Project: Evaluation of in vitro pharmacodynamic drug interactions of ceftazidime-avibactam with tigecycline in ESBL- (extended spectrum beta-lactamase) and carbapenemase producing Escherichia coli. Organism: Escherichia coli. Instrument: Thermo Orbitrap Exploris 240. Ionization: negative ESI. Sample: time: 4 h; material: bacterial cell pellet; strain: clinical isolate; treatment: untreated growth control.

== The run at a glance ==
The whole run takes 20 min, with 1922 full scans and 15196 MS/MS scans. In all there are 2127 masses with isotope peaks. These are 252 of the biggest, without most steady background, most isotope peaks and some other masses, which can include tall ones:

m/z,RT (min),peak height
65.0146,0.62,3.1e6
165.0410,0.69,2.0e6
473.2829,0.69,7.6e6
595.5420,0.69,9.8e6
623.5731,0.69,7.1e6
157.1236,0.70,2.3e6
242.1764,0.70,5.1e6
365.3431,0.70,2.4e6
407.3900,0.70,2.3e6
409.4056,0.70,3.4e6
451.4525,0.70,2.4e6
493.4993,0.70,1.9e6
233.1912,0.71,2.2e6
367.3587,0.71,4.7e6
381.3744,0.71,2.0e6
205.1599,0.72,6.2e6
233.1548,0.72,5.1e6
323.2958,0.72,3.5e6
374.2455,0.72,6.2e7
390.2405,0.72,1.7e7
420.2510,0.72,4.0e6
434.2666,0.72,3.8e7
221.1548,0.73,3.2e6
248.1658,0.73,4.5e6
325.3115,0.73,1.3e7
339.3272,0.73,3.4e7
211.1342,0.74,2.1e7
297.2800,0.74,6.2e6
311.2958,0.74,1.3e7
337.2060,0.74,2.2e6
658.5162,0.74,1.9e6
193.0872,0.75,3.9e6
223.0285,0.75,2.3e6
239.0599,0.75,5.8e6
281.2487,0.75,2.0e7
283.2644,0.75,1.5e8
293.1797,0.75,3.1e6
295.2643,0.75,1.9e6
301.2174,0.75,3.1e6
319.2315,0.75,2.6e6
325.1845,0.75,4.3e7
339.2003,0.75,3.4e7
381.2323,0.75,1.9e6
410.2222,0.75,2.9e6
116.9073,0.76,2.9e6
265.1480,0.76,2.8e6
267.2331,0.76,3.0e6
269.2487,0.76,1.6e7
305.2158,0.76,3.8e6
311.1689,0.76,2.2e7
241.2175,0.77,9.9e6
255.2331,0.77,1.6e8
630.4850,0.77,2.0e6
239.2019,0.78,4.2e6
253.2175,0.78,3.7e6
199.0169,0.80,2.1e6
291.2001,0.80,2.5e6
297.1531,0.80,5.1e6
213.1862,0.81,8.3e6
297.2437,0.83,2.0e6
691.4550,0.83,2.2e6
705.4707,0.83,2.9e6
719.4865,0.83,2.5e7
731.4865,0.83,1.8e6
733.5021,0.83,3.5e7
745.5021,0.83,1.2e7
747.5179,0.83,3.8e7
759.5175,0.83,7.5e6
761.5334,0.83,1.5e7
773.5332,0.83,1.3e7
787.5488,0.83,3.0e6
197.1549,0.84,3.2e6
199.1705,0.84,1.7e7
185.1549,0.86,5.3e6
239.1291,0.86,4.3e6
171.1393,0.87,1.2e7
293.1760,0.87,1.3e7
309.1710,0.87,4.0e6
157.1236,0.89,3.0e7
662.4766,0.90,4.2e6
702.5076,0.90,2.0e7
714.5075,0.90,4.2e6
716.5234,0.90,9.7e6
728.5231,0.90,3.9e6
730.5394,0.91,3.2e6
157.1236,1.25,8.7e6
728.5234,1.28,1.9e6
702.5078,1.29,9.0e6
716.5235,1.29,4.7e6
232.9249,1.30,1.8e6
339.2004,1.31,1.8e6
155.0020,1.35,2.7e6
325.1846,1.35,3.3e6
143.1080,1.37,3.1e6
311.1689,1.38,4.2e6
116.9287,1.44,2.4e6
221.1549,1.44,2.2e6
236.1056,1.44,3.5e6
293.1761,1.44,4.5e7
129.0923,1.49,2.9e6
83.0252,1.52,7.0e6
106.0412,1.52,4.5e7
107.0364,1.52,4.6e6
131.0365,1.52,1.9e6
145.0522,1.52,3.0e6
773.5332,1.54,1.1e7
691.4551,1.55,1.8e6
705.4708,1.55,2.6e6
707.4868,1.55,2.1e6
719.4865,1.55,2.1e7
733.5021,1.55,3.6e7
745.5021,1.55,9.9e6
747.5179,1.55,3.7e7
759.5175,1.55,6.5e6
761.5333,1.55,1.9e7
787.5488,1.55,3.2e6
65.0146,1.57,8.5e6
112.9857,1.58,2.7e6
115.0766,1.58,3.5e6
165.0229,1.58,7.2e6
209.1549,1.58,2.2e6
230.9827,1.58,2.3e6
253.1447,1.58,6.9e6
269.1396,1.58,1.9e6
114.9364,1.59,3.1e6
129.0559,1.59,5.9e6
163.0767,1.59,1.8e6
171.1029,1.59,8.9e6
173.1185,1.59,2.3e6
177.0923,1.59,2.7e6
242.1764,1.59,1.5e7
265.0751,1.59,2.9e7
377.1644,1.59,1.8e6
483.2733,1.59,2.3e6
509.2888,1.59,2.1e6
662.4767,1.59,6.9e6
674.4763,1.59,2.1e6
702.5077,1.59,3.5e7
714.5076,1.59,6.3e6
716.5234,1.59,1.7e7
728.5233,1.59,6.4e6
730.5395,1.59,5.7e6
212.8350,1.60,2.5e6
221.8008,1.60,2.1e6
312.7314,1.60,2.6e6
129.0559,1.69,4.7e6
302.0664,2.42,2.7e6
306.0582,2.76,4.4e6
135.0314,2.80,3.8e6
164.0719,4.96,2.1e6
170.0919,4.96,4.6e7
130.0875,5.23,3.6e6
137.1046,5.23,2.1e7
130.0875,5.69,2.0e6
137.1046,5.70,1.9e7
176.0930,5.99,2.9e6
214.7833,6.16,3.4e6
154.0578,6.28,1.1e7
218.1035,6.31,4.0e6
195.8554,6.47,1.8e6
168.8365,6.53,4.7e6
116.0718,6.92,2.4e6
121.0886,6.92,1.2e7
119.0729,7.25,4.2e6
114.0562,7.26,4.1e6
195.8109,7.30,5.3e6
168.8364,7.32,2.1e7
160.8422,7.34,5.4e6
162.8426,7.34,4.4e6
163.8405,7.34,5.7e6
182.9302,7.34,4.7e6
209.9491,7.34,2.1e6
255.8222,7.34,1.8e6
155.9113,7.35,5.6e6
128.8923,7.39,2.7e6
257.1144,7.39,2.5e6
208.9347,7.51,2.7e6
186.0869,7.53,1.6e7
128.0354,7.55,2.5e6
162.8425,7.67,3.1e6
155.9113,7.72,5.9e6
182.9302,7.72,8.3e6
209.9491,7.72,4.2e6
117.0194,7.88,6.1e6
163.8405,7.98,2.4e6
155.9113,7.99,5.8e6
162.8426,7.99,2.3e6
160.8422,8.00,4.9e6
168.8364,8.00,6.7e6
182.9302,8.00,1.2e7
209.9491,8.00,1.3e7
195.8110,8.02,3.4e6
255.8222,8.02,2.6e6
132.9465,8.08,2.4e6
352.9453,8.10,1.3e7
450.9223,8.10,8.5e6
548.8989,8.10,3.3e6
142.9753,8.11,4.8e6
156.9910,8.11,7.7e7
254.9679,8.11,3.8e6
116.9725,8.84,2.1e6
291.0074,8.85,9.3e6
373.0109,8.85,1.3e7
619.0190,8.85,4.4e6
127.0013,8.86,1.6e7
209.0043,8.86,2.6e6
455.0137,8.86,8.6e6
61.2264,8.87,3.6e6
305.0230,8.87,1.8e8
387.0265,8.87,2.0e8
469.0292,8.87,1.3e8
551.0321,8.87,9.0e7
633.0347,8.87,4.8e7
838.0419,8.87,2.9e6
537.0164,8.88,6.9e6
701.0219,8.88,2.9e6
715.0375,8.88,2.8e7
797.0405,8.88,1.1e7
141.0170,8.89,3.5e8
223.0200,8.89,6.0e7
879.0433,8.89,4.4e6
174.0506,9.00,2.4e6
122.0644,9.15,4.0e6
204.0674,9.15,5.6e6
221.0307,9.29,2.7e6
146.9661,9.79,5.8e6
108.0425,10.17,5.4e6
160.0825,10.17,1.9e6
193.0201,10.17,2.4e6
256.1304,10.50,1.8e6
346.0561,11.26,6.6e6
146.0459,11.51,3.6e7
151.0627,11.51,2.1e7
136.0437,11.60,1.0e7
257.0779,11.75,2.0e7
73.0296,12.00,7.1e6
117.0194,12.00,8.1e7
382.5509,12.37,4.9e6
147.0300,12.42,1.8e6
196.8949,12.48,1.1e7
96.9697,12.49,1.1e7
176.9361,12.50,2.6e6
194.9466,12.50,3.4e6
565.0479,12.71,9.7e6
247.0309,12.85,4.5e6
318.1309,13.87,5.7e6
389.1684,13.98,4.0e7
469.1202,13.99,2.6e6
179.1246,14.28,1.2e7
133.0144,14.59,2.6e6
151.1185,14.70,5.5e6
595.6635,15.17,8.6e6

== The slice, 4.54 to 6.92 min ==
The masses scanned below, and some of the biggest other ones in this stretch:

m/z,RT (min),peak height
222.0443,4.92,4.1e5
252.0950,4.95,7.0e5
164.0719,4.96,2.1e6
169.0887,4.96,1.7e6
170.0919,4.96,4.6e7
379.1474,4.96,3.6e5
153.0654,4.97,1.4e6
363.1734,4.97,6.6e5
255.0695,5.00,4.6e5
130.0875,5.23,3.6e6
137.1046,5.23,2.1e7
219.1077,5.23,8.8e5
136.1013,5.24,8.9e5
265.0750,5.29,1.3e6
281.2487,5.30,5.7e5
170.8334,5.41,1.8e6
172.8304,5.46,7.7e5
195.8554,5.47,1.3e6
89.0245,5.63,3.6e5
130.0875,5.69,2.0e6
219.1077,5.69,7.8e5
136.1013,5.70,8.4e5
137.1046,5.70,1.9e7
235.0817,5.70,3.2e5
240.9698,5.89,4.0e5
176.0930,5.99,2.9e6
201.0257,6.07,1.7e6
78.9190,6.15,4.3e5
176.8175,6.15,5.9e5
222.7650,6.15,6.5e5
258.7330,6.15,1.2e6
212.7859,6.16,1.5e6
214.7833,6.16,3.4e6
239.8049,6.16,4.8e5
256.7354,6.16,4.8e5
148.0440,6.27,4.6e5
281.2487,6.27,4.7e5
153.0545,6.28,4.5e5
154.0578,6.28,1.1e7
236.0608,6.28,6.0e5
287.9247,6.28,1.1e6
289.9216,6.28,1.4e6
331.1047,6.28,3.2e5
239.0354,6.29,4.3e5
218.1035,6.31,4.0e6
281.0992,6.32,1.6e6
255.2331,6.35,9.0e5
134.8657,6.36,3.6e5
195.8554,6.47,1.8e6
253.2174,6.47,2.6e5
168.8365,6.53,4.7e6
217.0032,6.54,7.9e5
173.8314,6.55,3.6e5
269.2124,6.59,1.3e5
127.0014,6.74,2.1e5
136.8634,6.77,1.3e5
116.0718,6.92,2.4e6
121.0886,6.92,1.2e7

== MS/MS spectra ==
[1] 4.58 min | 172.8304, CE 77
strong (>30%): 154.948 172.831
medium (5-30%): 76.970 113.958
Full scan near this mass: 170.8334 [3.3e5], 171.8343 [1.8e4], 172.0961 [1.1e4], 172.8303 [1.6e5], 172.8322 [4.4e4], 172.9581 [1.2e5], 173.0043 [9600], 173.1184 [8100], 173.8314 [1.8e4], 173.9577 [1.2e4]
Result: Reads as inorganic or metal-containing ion. The spectrum may be mixed.

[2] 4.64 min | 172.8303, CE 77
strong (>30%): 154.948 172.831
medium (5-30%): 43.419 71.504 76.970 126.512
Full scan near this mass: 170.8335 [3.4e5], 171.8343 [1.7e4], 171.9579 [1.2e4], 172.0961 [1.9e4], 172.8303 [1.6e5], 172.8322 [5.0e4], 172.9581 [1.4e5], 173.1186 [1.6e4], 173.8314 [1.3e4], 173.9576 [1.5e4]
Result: Reads as inorganic or metal-containing ion. A better scan would help confirm this. The spectrum may be mixed.

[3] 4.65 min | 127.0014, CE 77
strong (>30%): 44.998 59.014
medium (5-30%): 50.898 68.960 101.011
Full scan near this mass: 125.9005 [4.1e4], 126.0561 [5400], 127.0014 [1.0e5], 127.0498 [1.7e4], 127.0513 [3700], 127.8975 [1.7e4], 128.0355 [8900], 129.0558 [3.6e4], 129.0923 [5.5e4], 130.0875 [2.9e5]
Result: Likely salt cluster ion: C3H4O4Na-. A better scan would help confirm this.

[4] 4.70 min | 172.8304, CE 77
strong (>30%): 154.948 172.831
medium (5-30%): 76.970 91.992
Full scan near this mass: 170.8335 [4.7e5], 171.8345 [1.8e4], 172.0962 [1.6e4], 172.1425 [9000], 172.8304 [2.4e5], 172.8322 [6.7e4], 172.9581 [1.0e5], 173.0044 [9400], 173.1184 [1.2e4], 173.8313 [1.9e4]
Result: Reads as inorganic or metal-containing ion. A better scan would help confirm this.

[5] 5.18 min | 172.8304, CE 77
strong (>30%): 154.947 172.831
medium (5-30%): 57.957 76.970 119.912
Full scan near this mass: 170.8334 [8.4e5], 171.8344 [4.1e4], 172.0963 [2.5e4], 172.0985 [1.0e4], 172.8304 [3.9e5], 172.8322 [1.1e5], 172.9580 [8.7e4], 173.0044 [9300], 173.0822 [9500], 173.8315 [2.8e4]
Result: Reads as inorganic or metal-containing ion.

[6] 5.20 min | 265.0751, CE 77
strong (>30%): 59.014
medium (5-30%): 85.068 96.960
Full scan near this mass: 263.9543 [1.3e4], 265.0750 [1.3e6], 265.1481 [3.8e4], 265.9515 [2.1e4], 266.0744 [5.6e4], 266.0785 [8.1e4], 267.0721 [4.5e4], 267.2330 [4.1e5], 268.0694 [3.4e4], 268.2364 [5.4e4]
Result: Best ion formula, uncertain: C10H17O6S-.

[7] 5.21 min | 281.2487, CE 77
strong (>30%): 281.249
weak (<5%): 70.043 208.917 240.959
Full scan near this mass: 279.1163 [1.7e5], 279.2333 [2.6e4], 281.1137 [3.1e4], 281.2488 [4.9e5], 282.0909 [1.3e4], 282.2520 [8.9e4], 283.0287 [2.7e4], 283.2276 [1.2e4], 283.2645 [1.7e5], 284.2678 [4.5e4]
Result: Tentatively the lipid FA 18:1 (C18H34O2, [M-H]-).

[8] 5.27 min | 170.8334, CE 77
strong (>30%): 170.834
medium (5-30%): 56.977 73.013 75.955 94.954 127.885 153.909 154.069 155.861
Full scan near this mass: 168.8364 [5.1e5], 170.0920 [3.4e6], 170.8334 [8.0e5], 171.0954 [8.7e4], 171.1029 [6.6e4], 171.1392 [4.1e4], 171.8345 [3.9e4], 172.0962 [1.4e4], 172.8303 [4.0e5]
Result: Reads as inorganic or metal-containing ion.

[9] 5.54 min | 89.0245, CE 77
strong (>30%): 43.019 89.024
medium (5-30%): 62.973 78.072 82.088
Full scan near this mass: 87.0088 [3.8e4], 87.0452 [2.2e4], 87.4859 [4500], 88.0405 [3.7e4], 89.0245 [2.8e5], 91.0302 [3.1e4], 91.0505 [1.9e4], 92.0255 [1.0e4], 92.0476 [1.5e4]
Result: The ion is C3H5O3-.

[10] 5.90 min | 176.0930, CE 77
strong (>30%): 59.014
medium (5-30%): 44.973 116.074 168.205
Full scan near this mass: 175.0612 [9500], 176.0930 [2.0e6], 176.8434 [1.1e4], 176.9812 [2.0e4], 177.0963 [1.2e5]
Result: The ion is C7H14NO4-.

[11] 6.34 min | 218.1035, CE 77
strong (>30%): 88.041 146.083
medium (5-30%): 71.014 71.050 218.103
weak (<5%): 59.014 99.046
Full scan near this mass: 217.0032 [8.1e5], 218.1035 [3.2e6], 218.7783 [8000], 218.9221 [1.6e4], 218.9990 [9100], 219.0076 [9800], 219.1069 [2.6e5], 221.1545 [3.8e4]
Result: Assigned ions: 146.083 C6H12NO3-, 88.041 C3H6NO2-. [M-H]- of pantothenic acid (C9H17NO5); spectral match. CC(C)(CO)C(O)C(=O)NCCC(=O)O

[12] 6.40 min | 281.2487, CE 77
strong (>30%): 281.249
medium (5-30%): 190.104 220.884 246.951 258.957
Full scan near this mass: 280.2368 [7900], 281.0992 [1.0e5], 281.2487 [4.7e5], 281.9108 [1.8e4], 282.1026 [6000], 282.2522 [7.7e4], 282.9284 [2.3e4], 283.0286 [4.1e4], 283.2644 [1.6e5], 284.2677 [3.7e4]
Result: The ion is C18H33O2-.

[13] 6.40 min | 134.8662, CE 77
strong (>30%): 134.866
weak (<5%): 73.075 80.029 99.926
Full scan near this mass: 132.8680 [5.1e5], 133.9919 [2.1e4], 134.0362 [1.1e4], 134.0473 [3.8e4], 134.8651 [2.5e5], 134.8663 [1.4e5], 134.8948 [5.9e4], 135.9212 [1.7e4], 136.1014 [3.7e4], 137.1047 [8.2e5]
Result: Reads as inorganic or metal-containing ion. A better scan would help confirm this.

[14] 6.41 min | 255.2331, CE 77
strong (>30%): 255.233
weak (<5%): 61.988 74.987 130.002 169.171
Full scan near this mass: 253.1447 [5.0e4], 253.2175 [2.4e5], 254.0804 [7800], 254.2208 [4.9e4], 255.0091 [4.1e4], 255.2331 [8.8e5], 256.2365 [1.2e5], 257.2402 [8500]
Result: The ion is C16H31O2-.

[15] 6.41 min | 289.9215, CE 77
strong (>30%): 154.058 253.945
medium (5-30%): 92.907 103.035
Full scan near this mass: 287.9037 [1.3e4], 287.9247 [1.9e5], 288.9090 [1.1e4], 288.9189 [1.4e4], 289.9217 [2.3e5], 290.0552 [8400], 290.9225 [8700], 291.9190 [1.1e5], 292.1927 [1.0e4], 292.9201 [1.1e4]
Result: Reads as inorganic or metal-containing ion. A better scan would help confirm this.

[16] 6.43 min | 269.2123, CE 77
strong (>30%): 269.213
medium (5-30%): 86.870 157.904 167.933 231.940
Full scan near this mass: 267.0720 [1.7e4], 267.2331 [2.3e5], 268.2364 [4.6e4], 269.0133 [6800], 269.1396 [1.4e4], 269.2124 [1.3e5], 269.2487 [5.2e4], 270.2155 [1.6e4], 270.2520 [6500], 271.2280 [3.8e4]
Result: Best ion formula, uncertain: C16H29O3-. A better scan would help confirm this.

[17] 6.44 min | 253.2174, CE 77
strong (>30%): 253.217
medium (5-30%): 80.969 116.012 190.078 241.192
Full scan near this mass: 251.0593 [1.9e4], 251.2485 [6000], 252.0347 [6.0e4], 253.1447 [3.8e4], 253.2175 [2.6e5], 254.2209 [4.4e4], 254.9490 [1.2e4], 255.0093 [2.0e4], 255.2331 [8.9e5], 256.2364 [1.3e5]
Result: The ion is C16H29O2-.

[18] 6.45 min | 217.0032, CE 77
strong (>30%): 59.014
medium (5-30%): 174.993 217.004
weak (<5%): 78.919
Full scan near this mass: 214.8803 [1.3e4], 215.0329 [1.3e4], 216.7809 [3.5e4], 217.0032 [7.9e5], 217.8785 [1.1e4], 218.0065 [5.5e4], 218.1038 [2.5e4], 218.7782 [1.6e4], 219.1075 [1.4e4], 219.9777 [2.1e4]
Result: Formula candidates: C4H11O6P2- 0.30; C5H5N4O4S- 0.12. Losses from the precursor: C2H2O to 174.993.

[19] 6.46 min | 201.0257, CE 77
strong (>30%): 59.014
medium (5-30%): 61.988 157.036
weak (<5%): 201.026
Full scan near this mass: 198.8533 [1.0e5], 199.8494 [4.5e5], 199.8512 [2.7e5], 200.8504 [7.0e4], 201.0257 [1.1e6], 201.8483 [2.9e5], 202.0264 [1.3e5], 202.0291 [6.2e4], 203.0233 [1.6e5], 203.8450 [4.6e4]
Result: Formula candidates: C5H13O4S2- 0.12.

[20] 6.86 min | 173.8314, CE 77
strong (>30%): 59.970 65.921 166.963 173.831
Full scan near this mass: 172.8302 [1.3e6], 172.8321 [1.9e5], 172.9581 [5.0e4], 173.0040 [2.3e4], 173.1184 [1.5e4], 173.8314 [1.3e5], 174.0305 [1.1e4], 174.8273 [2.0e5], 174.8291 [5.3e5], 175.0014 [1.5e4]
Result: Reads as inorganic or metal-containing ion. A better scan would help confirm this.

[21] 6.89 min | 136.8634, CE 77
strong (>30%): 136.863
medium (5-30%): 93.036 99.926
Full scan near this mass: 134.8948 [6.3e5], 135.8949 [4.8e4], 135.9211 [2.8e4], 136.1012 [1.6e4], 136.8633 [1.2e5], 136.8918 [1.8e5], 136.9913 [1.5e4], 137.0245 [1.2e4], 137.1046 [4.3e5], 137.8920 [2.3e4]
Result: Reads as inorganic or metal-containing ion. A better scan would help confirm this. The spectrum may be mixed.

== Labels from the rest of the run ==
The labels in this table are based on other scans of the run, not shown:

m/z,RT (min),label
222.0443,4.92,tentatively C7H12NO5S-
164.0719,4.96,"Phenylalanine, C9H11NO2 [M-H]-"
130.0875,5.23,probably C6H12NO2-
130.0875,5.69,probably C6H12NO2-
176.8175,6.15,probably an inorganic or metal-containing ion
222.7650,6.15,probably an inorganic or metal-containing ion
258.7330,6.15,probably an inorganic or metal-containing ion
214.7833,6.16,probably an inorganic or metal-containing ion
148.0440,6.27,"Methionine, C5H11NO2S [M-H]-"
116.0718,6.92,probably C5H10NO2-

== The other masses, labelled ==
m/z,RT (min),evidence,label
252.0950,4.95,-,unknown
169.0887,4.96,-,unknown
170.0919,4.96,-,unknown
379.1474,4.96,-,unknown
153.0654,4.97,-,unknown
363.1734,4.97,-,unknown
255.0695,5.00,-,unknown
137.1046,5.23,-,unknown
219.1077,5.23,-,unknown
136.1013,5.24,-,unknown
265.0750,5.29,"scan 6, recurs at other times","tentatively C10H17O6S- (perhaps background, or a peak's tail)"
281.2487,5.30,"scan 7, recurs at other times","tentatively FA 18:1, C18H34O2 [M-H]- (perhaps background, or a peak's tail)"
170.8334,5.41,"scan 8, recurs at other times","probably an inorganic or metal-containing ion (perhaps background, or a peak's tail)"
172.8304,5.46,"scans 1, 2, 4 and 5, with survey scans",probably an isotope peak of 170.8334
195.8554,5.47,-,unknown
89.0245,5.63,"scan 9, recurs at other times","C3H5O3- (perhaps background, or a peak's tail)"
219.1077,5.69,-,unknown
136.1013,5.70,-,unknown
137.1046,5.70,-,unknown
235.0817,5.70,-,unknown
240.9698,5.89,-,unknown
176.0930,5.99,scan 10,C7H14NO4-
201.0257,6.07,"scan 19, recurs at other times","unknown (perhaps background, or a peak's tail)"
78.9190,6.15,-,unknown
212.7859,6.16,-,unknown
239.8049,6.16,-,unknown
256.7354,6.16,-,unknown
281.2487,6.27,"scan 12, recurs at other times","probably C18H33O2- (perhaps background, or a peak's tail)"
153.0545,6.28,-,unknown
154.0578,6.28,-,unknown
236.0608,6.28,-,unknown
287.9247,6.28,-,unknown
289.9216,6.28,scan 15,probably an inorganic or metal-containing ion
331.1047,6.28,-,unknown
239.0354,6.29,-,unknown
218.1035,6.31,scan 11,"putatively pantothenic acid, C9H17NO5 [M-H]-"
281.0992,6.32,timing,probably [M+NO3]- of the molecule that gives 218.1035 (putatively pantothenic acid)
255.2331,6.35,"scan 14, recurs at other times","probably C16H31O2- (perhaps background, or a peak's tail)"
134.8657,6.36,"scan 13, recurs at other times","probably an inorganic or metal-containing ion (perhaps background, or a peak's tail)"
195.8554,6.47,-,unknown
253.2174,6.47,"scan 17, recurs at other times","probably C16H29O2- (perhaps background, or a peak's tail)"
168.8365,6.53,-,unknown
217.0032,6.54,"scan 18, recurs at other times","unknown (perhaps background, or a peak's tail)"
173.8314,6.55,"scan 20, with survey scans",probably an isotope peak of 170.8334
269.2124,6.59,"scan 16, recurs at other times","tentatively C16H29O3- (perhaps background, or a peak's tail)"
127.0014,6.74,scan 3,probably a salt cluster ion
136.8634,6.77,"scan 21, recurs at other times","probably an inorganic or metal-containing ion (perhaps background, or a peak's tail)"
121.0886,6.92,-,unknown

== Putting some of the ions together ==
- At 6.31 min, 2 masses probably come from one molecule, putatively pantothenic acid (C9H17NO5): 218.1035 [M-H]- and 281.0992 [M+NO3]-.